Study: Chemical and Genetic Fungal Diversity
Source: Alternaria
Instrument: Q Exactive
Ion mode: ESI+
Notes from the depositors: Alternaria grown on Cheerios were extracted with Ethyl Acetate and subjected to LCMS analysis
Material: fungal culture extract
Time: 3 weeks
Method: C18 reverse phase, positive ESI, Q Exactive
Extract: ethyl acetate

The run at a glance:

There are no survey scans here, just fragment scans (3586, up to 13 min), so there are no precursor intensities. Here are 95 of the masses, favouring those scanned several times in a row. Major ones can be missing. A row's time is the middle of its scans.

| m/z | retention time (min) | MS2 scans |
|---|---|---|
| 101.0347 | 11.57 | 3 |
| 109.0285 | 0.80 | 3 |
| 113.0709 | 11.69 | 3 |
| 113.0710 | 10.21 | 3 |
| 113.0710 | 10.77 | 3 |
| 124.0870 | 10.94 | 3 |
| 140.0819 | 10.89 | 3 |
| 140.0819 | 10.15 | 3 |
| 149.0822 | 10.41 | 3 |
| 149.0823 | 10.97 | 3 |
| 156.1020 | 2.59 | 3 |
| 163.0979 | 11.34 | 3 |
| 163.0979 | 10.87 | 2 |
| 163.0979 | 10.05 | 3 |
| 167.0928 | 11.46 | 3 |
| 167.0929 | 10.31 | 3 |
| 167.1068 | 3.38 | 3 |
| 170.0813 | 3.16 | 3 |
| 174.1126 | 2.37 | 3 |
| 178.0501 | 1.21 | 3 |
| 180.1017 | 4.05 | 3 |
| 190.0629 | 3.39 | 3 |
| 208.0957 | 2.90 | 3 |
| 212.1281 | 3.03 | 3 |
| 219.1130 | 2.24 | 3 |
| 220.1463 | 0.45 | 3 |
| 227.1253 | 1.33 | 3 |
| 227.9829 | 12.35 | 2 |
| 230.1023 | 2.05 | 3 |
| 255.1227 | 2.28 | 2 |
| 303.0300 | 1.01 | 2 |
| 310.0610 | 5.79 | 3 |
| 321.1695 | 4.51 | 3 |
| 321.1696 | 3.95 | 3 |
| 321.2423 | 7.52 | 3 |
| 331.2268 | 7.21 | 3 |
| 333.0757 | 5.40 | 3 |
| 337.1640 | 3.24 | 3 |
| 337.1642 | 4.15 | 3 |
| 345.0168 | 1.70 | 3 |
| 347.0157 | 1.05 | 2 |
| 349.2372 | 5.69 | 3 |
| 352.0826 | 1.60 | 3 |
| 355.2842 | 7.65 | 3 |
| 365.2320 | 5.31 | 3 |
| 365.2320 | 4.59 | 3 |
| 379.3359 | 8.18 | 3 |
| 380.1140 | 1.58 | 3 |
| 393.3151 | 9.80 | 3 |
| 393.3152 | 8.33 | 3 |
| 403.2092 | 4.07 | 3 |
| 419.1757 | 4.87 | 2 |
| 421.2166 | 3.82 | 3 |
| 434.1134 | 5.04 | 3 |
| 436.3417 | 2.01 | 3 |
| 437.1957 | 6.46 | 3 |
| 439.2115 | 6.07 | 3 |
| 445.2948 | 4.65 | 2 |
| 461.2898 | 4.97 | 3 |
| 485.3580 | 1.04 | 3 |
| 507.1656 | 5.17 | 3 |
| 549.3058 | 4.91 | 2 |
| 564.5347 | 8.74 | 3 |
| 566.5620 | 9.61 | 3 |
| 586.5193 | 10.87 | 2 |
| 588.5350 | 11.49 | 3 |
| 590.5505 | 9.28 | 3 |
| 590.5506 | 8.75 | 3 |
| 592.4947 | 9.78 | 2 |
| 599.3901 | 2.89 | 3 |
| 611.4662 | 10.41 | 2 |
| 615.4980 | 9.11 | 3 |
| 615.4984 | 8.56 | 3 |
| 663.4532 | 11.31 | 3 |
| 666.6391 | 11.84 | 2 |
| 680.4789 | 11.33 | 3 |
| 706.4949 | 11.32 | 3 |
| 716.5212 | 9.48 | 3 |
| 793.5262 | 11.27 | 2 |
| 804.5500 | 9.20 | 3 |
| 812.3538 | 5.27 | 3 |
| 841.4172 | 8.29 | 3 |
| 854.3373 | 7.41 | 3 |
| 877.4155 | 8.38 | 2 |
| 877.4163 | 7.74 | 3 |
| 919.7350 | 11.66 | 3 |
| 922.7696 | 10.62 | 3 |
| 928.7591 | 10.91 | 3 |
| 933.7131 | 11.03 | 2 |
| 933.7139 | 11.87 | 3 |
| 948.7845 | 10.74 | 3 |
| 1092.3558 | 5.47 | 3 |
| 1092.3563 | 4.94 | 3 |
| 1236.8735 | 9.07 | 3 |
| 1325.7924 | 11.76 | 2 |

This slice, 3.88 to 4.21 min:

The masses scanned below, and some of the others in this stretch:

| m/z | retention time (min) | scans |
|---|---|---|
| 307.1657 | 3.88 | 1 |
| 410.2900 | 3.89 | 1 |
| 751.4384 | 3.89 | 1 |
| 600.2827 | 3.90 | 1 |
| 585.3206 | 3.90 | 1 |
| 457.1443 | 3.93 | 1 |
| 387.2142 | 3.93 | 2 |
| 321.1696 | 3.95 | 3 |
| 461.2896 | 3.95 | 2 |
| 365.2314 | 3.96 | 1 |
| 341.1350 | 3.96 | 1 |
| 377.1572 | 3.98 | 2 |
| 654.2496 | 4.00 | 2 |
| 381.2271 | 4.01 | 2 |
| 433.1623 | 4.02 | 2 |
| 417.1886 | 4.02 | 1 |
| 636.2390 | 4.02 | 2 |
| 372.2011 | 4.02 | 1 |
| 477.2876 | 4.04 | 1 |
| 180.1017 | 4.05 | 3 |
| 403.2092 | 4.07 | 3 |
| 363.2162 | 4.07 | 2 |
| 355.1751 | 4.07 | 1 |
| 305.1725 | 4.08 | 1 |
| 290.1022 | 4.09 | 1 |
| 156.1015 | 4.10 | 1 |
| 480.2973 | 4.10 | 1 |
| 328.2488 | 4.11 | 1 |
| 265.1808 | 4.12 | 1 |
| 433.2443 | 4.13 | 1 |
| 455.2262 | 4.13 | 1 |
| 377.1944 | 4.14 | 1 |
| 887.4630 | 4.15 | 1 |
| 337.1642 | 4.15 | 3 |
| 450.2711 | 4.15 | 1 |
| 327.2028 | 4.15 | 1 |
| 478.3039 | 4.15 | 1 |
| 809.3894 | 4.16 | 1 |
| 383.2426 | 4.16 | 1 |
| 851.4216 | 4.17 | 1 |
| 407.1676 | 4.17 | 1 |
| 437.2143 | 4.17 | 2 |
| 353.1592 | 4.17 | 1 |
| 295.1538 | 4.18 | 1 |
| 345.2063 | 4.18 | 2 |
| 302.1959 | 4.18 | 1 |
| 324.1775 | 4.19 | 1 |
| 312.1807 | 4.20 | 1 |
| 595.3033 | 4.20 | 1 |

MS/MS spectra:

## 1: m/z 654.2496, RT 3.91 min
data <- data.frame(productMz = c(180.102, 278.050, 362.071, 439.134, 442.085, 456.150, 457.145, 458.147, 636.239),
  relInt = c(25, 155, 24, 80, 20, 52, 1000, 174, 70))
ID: Formula only (level 4): C28H34F3N7O8, [M+H]+.
Peak formulas, by exact mass:
  456.150 C19H21F3N5O5+
  636.239 C28H33F3N7O7+ loss of H2O

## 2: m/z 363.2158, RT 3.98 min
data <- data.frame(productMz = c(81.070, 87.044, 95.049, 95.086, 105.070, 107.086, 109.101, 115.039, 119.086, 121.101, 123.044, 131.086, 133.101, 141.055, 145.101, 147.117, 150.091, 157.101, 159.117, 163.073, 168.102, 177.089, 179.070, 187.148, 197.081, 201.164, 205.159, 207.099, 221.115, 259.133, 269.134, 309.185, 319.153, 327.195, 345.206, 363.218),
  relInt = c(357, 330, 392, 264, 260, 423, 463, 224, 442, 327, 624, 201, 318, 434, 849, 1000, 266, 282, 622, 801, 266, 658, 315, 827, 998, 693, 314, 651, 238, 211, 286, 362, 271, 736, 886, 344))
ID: The ion is C21H31O5+. Estimated probability 1.00.
Peak formulas, by exact mass:
  81.070 C6H9+
  87.044 C4H7O2+
  95.049 C6H7O+
  95.086 C7H11+
  105.070 C8H9+
  107.086 C8H11+
  109.101 C8H13+
  115.039 C5H7O3+
  119.086 C9H11+
  121.101 C9H13+
  123.044 C7H7O2+
  131.086 C10H11+
  133.101 C10H13+
  141.055 C7H9O3+
  145.101 C11H13+
  147.117 C11H15+
  157.101 C12H13+
  159.117 C12H15+
  179.070 C10H11O3+
  187.148 C14H19+
  197.081 C10H13O4+
  201.164 C15H21+
  205.159 C14H21O+
  259.133 C16H19O3+
  309.185 C21H25O2+ loss of 3 H2O
  319.153 C18H23O5+ loss of C3H8
  327.195 C21H27O3+ loss of 2 H2O
  345.206 C21H29O4+ loss of H2O
  363.218 C21H31O5+ (precursor)

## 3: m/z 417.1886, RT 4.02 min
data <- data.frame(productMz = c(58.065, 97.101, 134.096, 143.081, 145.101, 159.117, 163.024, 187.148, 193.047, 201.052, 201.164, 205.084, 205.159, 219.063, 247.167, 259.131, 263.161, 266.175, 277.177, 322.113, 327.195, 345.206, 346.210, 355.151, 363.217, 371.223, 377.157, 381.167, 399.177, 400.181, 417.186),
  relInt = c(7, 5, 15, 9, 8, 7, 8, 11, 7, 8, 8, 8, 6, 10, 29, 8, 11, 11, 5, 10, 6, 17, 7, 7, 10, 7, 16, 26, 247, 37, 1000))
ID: Ion C21H30NaO7+, likely [M+Na]+ of C21H30O7; structure open. Estimated probability 0.95.
Peak formulas, by exact mass:
  187.148 C14H19+
  247.167 C14H24NaO2+
  377.157 C18H26NaO7+ loss of C3H4
  399.177 C21H28NaO6+ loss of H2O
  417.186 C21H30NaO7+ (precursor)

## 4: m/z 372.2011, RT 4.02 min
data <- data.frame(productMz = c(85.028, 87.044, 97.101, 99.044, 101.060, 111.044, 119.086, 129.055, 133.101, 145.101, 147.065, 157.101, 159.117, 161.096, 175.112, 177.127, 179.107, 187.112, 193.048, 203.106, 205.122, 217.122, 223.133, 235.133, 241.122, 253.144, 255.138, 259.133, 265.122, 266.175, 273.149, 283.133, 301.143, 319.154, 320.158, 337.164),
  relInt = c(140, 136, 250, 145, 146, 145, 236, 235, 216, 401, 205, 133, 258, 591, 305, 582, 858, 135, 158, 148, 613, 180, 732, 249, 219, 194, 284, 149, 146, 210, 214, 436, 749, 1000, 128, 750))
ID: The ion is C18H30NO7+. Estimated probability 0.99.
Peak formulas, by exact mass:
  85.028 C4H5O2+
  87.044 C4H7O2+
  97.101 C7H13+
  99.044 C5H7O2+
  101.060 C5H9O2+
  111.044 C6H7O2+
  119.086 C9H11+
  129.055 C6H9O3+
  133.101 C10H13+
  145.101 C11H13+
  147.065 C6H11O4+
  157.101 C12H13+
  159.117 C12H15+
  161.096 C11H13O+
  175.112 C12H15O+
  177.127 C12H17O+
  179.107 C11H15O2+
  187.112 C13H15O+
  203.106 C13H15O2+
  205.122 C13H17O2+
  223.133 C13H19O3+
  235.133 C14H19O3+
  241.122 C16H17O2+
  253.144 C14H21O4+
  255.138 C17H19O2+
  259.133 C16H19O3+
  266.175 C15H24NO3+
  273.149 C17H21O3+
  283.133 C18H19O3+
  301.143 C18H21O4+
  319.154 C18H23O5+ loss of 2 H2O + NH3
  337.164 C18H25O6+ loss of H2O + NH3

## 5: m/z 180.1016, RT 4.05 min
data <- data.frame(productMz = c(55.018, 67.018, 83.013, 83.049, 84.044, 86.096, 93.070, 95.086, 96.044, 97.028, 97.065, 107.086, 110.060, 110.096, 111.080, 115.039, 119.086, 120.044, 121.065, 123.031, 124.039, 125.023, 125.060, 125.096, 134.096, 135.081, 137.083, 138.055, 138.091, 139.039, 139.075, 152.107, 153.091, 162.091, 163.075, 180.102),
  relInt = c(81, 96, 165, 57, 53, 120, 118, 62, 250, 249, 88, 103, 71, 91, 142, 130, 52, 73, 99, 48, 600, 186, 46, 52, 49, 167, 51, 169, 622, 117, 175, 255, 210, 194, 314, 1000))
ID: Best ion formula, uncertain: C10H14NO2+. Estimated probability 0.87.
Peak formulas, by exact mass:
  55.018 C3H3O+
  67.018 C4H3O+
  83.013 C4H3O2+ loss of C6H11N
  83.049 C5H7O+ loss of C5H7NO
  84.044 C4H6NO+ loss of C6H8O
  93.070 C7H9+ loss of C3H5NO2
  95.086 C7H11+ loss of C3H3NO2
  96.044 C5H6NO+ loss of C5H8O
  97.028 C5H5O2+ loss of C5H9N
  97.065 C6H9O+ loss of C4H5NO
  107.086 C8H11+ loss of C2H3NO2
  110.060 C6H8NO+ loss of C4H6O
  110.096 C7H12N+ loss of C3H2O2
  111.080 C7H11O+ loss of C3H3NO
  119.086 C9H11+ loss of CH3NO2
  120.044 C7H6NO+ loss of C3H8O
  121.065 C8H9O+ loss of C2H5NO
  124.039 C6H6NO2+ loss of C4H8
  125.060 C7H9O2+ loss of C3H5N
  125.096 C8H13O+ loss of C2HNO
  134.096 C9H12N+ loss of CH2O2
  135.081 C9H11O+ loss of CH3NO
  138.055 C7H8NO2+ loss of C3H6
  138.091 C8H12NO+ loss of C2H2O
  139.075 C8H11O2+ loss of C2H3N
  152.107 C9H14NO+ loss of CO
  153.091 C9H13O2+ loss of HCN
  162.091 C10H12NO+ loss of H2O
  163.075 C10H11O2+ loss of NH3
  180.102 C10H14NO2+ (precursor)

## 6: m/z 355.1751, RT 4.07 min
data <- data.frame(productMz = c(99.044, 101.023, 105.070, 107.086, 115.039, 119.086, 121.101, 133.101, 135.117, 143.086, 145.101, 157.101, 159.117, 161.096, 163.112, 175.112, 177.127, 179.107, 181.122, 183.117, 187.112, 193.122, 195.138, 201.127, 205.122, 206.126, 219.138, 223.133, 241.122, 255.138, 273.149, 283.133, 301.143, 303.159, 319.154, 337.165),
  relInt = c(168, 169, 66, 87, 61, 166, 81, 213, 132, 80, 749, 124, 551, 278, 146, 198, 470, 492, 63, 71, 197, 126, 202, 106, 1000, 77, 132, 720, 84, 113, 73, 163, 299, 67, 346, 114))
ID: Ion C18H27O7+, likely [M+H]+ of C18H26O7; structure open. Estimated probability 0.86.
Peak formulas, by exact mass:
  99.044 C5H7O2+
  101.023 C4H5O3+
  105.070 C8H9+
  107.086 C8H11+
  115.039 C5H7O3+
  119.086 C9H11+
  121.101 C9H13+
  133.101 C10H13+
  135.117 C10H15+
  143.086 C11H11+
  145.101 C11H13+
  157.101 C12H13+
  159.117 C12H15+
  161.096 C11H13O+
  163.112 C11H15O+
  175.112 C12H15O+
  177.127 C12H17O+
  179.107 C11H15O2+
  181.122 C11H17O2+
  183.117 C14H15+
  187.112 C13H15O+
  193.122 C12H17O2+
  195.138 C12H19O2+
  201.127 C14H17O+
  205.122 C13H17O2+
  219.138 C14H19O2+
  223.133 C13H19O3+
  241.122 C16H17O2+
  255.138 C17H19O2+
  273.149 C17H21O3+
  283.133 C18H19O3+
  301.143 C18H21O4+ loss of 3 H2O
  319.154 C18H23O5+ loss of 2 H2O
  337.165 C18H25O6+ loss of H2O

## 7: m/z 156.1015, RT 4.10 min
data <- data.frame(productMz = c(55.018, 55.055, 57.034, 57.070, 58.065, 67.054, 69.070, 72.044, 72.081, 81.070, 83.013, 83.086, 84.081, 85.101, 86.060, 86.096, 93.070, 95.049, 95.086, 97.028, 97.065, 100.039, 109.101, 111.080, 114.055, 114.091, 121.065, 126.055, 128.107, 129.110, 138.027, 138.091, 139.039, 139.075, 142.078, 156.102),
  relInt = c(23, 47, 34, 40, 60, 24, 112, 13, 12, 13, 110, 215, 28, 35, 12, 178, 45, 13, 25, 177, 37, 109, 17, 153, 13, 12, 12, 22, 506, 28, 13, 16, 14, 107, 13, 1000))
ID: The ion is C8H14NO2+. Possibly formed in the source. Estimated probability 1.00.
Peak formulas, by exact mass:
  55.018 C3H3O+
  55.055 C4H7+
  57.034 C3H5O+ loss of C5H9NO
  57.070 C4H9+ loss of C4H5NO2
  58.065 C3H8N+ loss of C5H6O2
  67.054 C5H7+ loss of C3H7NO2
  69.070 C5H9+ loss of C3H5NO2
  83.013 C4H3O2+ loss of C4H11N
  83.086 C6H11+ loss of C2H3NO2
  84.081 C5H10N+ loss of C3H4O2
  85.101 C6H13+ loss of C2HNO2
  86.096 C5H12N+ loss of C3H2O2
  93.070 C7H9+ loss of CH5NO2
  95.086 C7H11+ loss of CH3NO2
  97.028 C5H5O2+ loss of C3H9N
  97.065 C6H9O+ loss of C2H5NO
  100.039 C4H6NO2+ loss of C4H8
  111.080 C7H11O+ loss of CH3NO
  126.055 C6H8NO2+ loss of C2H6
  128.107 C7H14NO+ loss of CO
  139.075 C8H11O2+ loss of NH3
  156.102 C8H14NO2+ (precursor)

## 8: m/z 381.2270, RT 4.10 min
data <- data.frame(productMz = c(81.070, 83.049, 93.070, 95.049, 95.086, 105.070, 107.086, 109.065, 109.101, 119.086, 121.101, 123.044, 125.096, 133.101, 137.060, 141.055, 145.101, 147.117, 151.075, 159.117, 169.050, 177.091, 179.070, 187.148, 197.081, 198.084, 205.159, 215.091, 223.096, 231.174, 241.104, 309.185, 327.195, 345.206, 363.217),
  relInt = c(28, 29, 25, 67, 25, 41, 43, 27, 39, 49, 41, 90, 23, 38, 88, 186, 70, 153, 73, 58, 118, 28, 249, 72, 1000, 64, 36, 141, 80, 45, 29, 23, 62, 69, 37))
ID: The ion is C21H33O6+. Estimated probability 0.99.
Peak formulas, by exact mass:
  95.049 C6H7O+
  105.070 C8H9+
  107.086 C8H11+
  119.086 C9H11+
  121.101 C9H13+
  123.044 C7H7O2+
  137.060 C8H9O2+
  141.055 C7H9O3+
  145.101 C11H13+
  147.117 C11H15+
  151.075 C9H11O2+
  159.117 C12H15+
  169.050 C8H9O4+
  179.070 C10H11O3+
  187.148 C14H19+
  197.081 C10H13O4+
  215.091 C10H15O5+
  223.096 C12H15O4+
  231.174 C16H23O+
  327.195 C21H27O3+ loss of 3 H2O
  345.206 C21H29O4+ loss of 2 H2O

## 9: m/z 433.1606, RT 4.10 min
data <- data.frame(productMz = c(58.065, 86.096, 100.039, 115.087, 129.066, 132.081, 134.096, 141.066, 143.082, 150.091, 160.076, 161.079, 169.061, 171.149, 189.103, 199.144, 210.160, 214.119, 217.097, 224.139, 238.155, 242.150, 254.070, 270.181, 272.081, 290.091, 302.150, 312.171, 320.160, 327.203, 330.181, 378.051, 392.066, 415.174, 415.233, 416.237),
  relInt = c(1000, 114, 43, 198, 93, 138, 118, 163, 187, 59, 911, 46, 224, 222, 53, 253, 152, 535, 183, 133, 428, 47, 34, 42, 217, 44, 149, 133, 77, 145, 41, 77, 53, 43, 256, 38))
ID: Appears at about the same time as scan 3, and together they fit one molecule, C21H30O7, as [M+Na]+ there and [M+K]+ here. Without that clue: Best ion formula, uncertain: C21H25N2O8+. Another ion of the same compound would help confirm this. Estimated probability 0.50.
Peak formulas, by exact mass:
  58.065 C3H8N+
  86.096 C5H12N+
  100.039 C4H6NO2+
  115.087 C5H11N2O+
  129.066 C5H9N2O2+
  132.081 C9H10N+
  134.096 C9H12N+
  141.066 C6H9N2O2+
  143.082 C6H11N2O2+
  150.091 C9H12NO+
  160.076 C10H10NO+
  169.061 C7H9N2O3+
  171.149 C9H19N2O+
  189.103 C11H13N2O+
  199.144 C10H19N2O2+
  217.097 C12H13N2O2+

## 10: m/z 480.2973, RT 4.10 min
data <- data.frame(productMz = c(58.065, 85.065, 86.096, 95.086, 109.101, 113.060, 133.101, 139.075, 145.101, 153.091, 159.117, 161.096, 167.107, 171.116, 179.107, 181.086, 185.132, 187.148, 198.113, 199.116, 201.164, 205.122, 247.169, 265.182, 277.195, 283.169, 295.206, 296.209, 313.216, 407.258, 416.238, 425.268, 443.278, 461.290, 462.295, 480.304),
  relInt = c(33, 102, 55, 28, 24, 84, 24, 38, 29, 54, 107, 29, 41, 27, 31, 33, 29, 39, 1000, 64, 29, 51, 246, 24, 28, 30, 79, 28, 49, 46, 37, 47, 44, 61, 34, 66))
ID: Best ion formula, uncertain: C26H42NO7+. A better scan would help confirm this. Estimated probability 0.70.
Peak formulas, by exact mass:
  85.065 C5H9O+
  86.096 C5H12N+
  113.060 C6H9O2+
  153.091 C9H13O2+
  159.117 C12H15+
  167.107 C10H15O2+
  198.113 C10H16NO3+
  205.122 C13H17O2+
  247.169 C16H23O2+
  313.216 C21H29O2+

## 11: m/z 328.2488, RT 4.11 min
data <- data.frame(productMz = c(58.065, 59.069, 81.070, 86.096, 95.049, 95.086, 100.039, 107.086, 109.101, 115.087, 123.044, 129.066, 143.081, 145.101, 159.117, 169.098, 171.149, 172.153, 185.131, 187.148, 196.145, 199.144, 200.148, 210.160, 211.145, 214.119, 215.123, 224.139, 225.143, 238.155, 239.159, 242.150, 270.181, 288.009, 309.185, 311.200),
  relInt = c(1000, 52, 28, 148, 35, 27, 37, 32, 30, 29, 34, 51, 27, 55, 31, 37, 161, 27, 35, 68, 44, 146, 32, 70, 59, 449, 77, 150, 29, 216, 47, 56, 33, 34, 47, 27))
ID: The ion is C18H34NO4+. A better scan would help confirm this. Estimated probability 0.94.
Peak formulas, by exact mass:
  145.101 C11H13+

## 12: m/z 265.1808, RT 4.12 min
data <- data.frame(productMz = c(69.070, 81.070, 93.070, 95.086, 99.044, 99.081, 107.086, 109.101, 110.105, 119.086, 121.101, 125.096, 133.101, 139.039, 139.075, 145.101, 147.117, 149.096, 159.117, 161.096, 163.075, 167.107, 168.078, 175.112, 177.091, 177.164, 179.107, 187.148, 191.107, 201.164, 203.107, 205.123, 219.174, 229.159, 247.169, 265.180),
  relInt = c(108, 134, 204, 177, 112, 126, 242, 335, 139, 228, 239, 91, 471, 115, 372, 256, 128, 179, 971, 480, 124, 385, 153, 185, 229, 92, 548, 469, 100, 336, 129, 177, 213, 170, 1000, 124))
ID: The ion is C16H25O3+. Estimated probability 1.00.
Peak formulas, by exact mass:
  69.070 C5H9+
  81.070 C6H9+
  93.070 C7H9+
  95.086 C7H11+
  99.044 C5H7O2+
  99.081 C6H11O+
  107.086 C8H11+
  109.101 C8H13+
  119.086 C9H11+
  121.101 C9H13+
  125.096 C8H13O+
  133.101 C10H13+
  139.039 C7H7O3+
  139.075 C8H11O2+
  145.101 C11H13+
  147.117 C11H15+
  149.096 C10H13O+
  159.117 C12H15+
  161.096 C11H13O+
  163.075 C10H11O2+
  167.107 C10H15O2+ loss of C6H10O
  168.078 C9H12O3+•
  175.112 C12H15O+ loss of C4H10O2
  177.091 C11H13O2+ loss of C5H12O
  177.164 C13H21+ loss of C3H4O3
  179.107 C11H15O2+ loss of C5H10O
  187.148 C14H19+ loss of C2H6O3
  191.107 C12H15O2+ loss of C4H10O
  201.164 C15H21+ loss of CH2O2 + H2O
  203.107 C13H15O2+
  205.123 C13H17O2+ loss of C3H8O
  219.174 C15H23O+ loss of CH2O2
  229.159 C16H21O+ loss of 2 H2O
  247.169 C16H23O2+ loss of H2O
  265.180 C16H25O3+ (precursor)

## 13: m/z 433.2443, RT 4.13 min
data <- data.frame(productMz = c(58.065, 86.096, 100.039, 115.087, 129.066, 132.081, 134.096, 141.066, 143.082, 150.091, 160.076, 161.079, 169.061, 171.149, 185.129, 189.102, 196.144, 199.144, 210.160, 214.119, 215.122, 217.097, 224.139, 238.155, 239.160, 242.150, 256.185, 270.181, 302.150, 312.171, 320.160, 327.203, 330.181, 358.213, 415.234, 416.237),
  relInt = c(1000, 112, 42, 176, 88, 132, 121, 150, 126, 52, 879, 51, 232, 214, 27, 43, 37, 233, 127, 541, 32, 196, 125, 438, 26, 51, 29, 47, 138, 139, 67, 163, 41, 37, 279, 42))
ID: [M+H]+ of C22H32N4O5; a weak lead is CC(C)CC1NC(=O)C(C)N(C)C(=O)CNC(=O)C(C(O)c2ccccc2)N(C)C1=O or something close to it. Estimated probability 0.66. Class: Carboxylic acids and derivatives.
Peak formulas, by exact mass:
  58.065 C3H8N+
  86.096 C5H12N+
  100.039 C4H6NO2+
  115.087 C5H11N2O+
  129.066 C5H9N2O2+
  132.081 C9H10N+
  134.096 C9H12N+
  141.066 C6H9N2O2+
  143.082 C6H11N2O2+
  150.091 C9H12NO+
  160.076 C10H10NO+
  169.061 C7H9N2O3+
  171.149 C9H19N2O+
  189.102 C11H13N2O+
  199.144 C10H19N2O2+
  210.160 C11H20N3O+
  214.119 C9H16N3O3+
  217.097 C12H13N2O2+
  224.139 C11H18N3O2+
  238.155 C12H20N3O2+
  242.150 C11H20N3O3+
  270.181 C13H24N3O3+
  302.150 C16H20N3O3+
  312.171 C18H22N3O2+
  320.160 C16H22N3O4+
  327.203 C15H27N4O4+
  330.181 C18H24N3O3+
  415.234 C22H31N4O4+ loss of H2O

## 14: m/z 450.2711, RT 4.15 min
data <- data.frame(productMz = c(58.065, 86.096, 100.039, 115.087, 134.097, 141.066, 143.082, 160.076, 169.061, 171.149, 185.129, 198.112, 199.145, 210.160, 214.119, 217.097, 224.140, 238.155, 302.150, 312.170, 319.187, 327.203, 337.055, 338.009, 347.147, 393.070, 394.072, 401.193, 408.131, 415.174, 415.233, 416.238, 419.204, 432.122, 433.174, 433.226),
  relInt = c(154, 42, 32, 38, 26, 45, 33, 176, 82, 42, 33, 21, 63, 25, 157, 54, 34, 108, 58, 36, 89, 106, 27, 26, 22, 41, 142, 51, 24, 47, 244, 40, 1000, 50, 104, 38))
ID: Elutes with scan 13, and the two masses fit one molecule, C22H32N4O5, as [M+H]+ there and [M+NH4]+ here. So this ion is probably C22H36N5O5+.

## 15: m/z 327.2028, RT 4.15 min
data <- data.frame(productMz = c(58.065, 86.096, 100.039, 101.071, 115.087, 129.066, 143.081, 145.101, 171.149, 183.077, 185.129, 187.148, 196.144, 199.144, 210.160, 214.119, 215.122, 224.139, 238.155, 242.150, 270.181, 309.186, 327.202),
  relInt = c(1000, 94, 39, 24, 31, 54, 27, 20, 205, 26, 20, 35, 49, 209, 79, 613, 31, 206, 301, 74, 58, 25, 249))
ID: Ion C15H27N4O4+, likely [M+H]+ of C15H26N4O4; structure open. Estimated probability 0.99. Class: Carboxylic acids and derivatives.
Peak formulas, by exact mass:
  58.065 C3H8N+
  86.096 C5H12N+
  129.066 C5H9N2O2+
  171.149 C9H19N2O+
  196.144 C10H18N3O+
  199.144 C10H19N2O2+
  210.160 C11H20N3O+
  214.119 C9H16N3O3+
  224.139 C11H18N3O2+
  238.155 C12H20N3O2+ loss of C3H7NO2
  242.150 C11H20N3O3+ loss of C4H7NO
  270.181 C13H24N3O3+ loss of C2H3NO
  327.202 C15H27N4O4+ (precursor)

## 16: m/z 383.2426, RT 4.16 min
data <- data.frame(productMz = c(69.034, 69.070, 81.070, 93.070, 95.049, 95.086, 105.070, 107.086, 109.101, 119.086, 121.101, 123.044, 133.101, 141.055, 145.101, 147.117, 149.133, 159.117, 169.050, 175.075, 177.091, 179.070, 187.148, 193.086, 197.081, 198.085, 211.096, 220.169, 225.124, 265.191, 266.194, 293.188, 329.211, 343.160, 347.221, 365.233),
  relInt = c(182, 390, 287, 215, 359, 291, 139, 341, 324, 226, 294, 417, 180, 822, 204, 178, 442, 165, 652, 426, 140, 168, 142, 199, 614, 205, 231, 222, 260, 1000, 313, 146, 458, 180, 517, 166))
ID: Ion C21H35O6+, likely [M+H]+ of C21H34O6; structure open. Estimated probability 0.95.
Peak formulas, by exact mass:
  69.034 C4H5O+
  69.070 C5H9+
  81.070 C6H9+
  93.070 C7H9+
  95.049 C6H7O+
  95.086 C7H11+
  105.070 C8H9+
  107.086 C8H11+
  109.101 C8H13+
  119.086 C9H11+
  121.101 C9H13+
  123.044 C7H7O2+
  133.101 C10H13+
  141.055 C7H9O3+
  145.101 C11H13+
  147.117 C11H15+
  149.133 C11H17+
  159.117 C12H15+
  169.050 C8H9O4+
  175.075 C11H11O2+
  177.091 C11H13O2+
  179.070 C10H11O3+
  187.148 C14H19+
  193.086 C11H13O3+
  197.081 C10H13O4+
  211.096 C11H15O4+
  329.211 C21H29O3+ loss of 3 H2O
  347.221 C21H31O4+ loss of 2 H2O
  365.233 C21H33O5+ loss of H2O

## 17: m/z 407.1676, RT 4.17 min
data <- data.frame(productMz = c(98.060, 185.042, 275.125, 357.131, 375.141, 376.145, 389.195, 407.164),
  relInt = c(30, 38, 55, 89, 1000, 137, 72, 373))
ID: Ion C19H28NaO8+, likely [M+Na]+ of C19H28O8; structure open. Estimated probability 0.98.
Peak formulas, by exact mass:
  275.125 C14H20NaO4+
  375.141 C18H24NaO7+ loss of CH4O
  407.164 C19H28NaO8+ (precursor)

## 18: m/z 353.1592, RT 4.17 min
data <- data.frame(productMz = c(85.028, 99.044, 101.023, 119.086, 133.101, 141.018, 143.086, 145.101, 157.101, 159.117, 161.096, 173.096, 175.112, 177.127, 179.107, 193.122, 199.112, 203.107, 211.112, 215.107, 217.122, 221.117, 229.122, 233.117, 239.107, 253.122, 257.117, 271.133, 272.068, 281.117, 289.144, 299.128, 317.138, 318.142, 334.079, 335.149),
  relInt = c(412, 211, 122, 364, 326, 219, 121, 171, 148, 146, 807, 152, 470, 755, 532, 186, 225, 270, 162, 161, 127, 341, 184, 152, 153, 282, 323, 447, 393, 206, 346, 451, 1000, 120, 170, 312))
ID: Ion C18H25O7+, likely [M+H]+ of C18H24O7; structure open. Estimated probability 0.82.
Peak formulas, by exact mass:
  85.028 C4H5O2+
  99.044 C5H7O2+
  101.023 C4H5O3+
  119.086 C9H11+
  133.101 C10H13+
  141.018 C6H5O4+
  143.086 C11H11+
  145.101 C11H13+
  157.101 C12H13+
  159.117 C12H15+
  161.096 C11H13O+
  173.096 C12H13O+
  175.112 C12H15O+
  177.127 C12H17O+
  179.107 C11H15O2+
  193.122 C12H17O2+
  199.112 C14H15O+
  203.107 C13H15O2+
  211.112 C15H15O+
  215.107 C14H15O2+
  217.122 C14H17O2+
  221.117 C13H17O3+
  229.122 C15H17O2+
  233.117 C14H17O3+
  239.107 C16H15O2+
  253.122 C17H17O2+
  257.117 C16H17O3+
  271.133 C17H19O3+
  281.117 C18H17O3+
  289.144 C17H21O4+ loss of CH2O2 + H2O
  299.128 C18H19O4+ loss of 3 H2O
  317.138 C18H21O5+ loss of 2 H2O
  335.149 C18H23O6+ loss of H2O

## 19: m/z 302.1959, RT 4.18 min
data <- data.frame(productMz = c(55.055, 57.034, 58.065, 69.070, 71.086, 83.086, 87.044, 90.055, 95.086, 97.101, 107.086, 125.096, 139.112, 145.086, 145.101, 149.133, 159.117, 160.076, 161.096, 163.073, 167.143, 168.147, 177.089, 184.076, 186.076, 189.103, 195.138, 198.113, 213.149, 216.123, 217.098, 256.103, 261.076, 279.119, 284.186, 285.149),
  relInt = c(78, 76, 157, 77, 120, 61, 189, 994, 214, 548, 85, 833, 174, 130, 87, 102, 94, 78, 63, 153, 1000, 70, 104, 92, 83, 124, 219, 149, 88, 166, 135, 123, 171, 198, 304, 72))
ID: Ion C15H28NO5+, likely [M+H]+ of C15H27NO5; structure open. Estimated probability 0.95. Class: Carboxylic acids and derivatives.
Peak formulas, by exact mass:
  55.055 C4H7+
  57.034 C3H5O+
  58.065 C3H8N+
  69.070 C5H9+
  71.086 C5H11+
  83.086 C6H11+
  87.044 C4H7O2+
  90.055 C3H8NO2+
  95.086 C7H11+
  97.101 C7H13+
  107.086 C8H11+
  125.096 C8H13O+
  139.112 C9H15O+
  145.086 C7H13O3+
  145.101 C11H13+
  149.133 C11H17+
  159.117 C12H15+
  160.076 C10H10NO+
  161.096 C11H13O+
  167.143 C11H19O+
  186.076 C8H12NO4+
  195.138 C12H19O2+
  198.113 C10H16NO3+
  213.149 C12H21O3+ loss of C3H7NO2
  216.123 C10H18NO4+ loss of C5H10O
  284.186 C15H26NO4+ loss of H2O

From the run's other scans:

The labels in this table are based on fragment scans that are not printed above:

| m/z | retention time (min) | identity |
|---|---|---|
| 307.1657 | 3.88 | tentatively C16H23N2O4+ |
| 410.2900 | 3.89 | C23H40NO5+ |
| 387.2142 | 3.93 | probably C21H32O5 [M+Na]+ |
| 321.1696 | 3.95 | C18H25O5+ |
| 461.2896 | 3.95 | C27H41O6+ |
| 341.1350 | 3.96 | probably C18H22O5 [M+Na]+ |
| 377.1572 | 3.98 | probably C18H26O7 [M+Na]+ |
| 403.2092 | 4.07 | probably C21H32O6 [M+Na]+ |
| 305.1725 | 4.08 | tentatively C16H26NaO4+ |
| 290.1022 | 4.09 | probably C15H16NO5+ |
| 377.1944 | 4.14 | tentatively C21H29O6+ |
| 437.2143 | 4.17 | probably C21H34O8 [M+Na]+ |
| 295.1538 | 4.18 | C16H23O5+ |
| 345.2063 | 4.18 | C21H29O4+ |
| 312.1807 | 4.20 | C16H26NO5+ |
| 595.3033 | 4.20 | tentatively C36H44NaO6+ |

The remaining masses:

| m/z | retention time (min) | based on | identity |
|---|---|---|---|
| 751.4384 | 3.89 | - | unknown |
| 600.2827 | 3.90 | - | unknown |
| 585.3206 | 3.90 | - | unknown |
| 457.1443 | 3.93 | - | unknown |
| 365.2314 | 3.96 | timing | probably [M+H]+ of the molecule that gives 387.2142 (C21H32O5) |
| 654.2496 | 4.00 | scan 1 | probably C28H34F3N7O8 [M+H]+ |
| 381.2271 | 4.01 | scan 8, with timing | probably [M+H]+ of the molecule that gives 403.2092 (C21H32O6) |
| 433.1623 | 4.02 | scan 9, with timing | tentatively C21H25N2O8+, though it may just be [M+K]+ of the molecule that gives 417.1886 (C21H30O7) |
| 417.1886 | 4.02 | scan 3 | probably C21H30O7 [M+Na]+ |
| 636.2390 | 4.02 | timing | probably [M+H-H2O]+ of the molecule that gives 654.2496 (C28H34F3N7O8) |
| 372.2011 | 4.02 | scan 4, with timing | probably [M+NH4]+ of the molecule that gives 355.1751 (C18H26O7) |
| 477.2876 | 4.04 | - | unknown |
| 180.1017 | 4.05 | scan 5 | tentatively C10H14NO2+ |
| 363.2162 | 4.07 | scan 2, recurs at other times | C21H31O5+ (perhaps background, or a peak's tail) |
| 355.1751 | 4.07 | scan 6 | probably C18H26O7 [M+H]+ |
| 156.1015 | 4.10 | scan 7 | C8H14NO2+ |
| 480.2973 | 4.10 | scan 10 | tentatively C26H42NO7+ |
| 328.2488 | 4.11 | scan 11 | probably C18H34NO4+ |
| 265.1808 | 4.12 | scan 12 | C16H25O3+ |
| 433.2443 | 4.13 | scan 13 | tentatively CC(C)CC1NC(=O)C(C)N(C)C(=O)CNC(=O)C(C(O)c2ccccc2)N(C)C1=O or an isomer, C22H32N4O5 [M+H]+ |
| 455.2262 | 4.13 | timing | probably [M+Na]+ of the molecule that gives 433.2443 (C22H32N4O5) |
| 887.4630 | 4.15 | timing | probably [2M+Na]+ of the molecule that gives 433.2443 (C22H32N4O5) |
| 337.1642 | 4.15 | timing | probably [M+H-H2O]+ of the molecule that gives 355.1751 (C18H26O7) |
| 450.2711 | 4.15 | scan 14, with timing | probably [M+NH4]+ of the molecule that gives 433.2443 (C22H32N4O5) |
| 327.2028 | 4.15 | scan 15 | probably C15H26N4O4 [M+H]+ |
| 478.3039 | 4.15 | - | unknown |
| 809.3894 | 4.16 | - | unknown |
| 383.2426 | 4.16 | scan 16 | probably C21H34O6 [M+H]+ |
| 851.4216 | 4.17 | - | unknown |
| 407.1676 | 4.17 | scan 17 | probably C19H28O8 [M+Na]+ |
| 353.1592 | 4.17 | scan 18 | probably C18H24O7 [M+H]+ |
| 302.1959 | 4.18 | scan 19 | probably C15H27NO5 [M+H]+ |
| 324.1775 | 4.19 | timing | probably [M+Na]+ of the molecule that gives 302.1959 (C15H27NO5) |

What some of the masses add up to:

- At 3.93 min, 2 masses probably come from one molecule, C21H32O5: 387.2142 [M+Na]+ and 365.2314 [M+H]+.
- At 4.00 min, 2 masses probably come from one molecule, C28H34F3N7O8: 654.2496 [M+H]+ and 636.2390 [M+H-H2O]+.
- At 4.07 min, 2 masses probably come from one molecule, C21H32O6: 403.2092 [M+Na]+ and 381.2271 [M+H]+.
- At 4.07 min, 3 masses probably come from one molecule, C18H26O7: 355.1751 [M+H]+, 372.2011 [M+NH4]+ and 337.1642 [M+H-H2O]+.
- At 4.13 min, 4 masses probably come from one molecule, tentatively CC(C)CC1NC(=O)C(C)N(C)C(=O)CNC(=O)C(C(O)c2ccccc2)N(C)C1=O or an isomer (C22H32N4O5): 433.2443 [M+H]+, 455.2262 [M+Na]+, 450.2711 [M+NH4]+ and 887.4630 [2M+Na]+.
- At 4.18 min, 2 masses probably come from one molecule, C15H27NO5: 302.1959 [M+H]+ and 324.1775 [M+Na]+.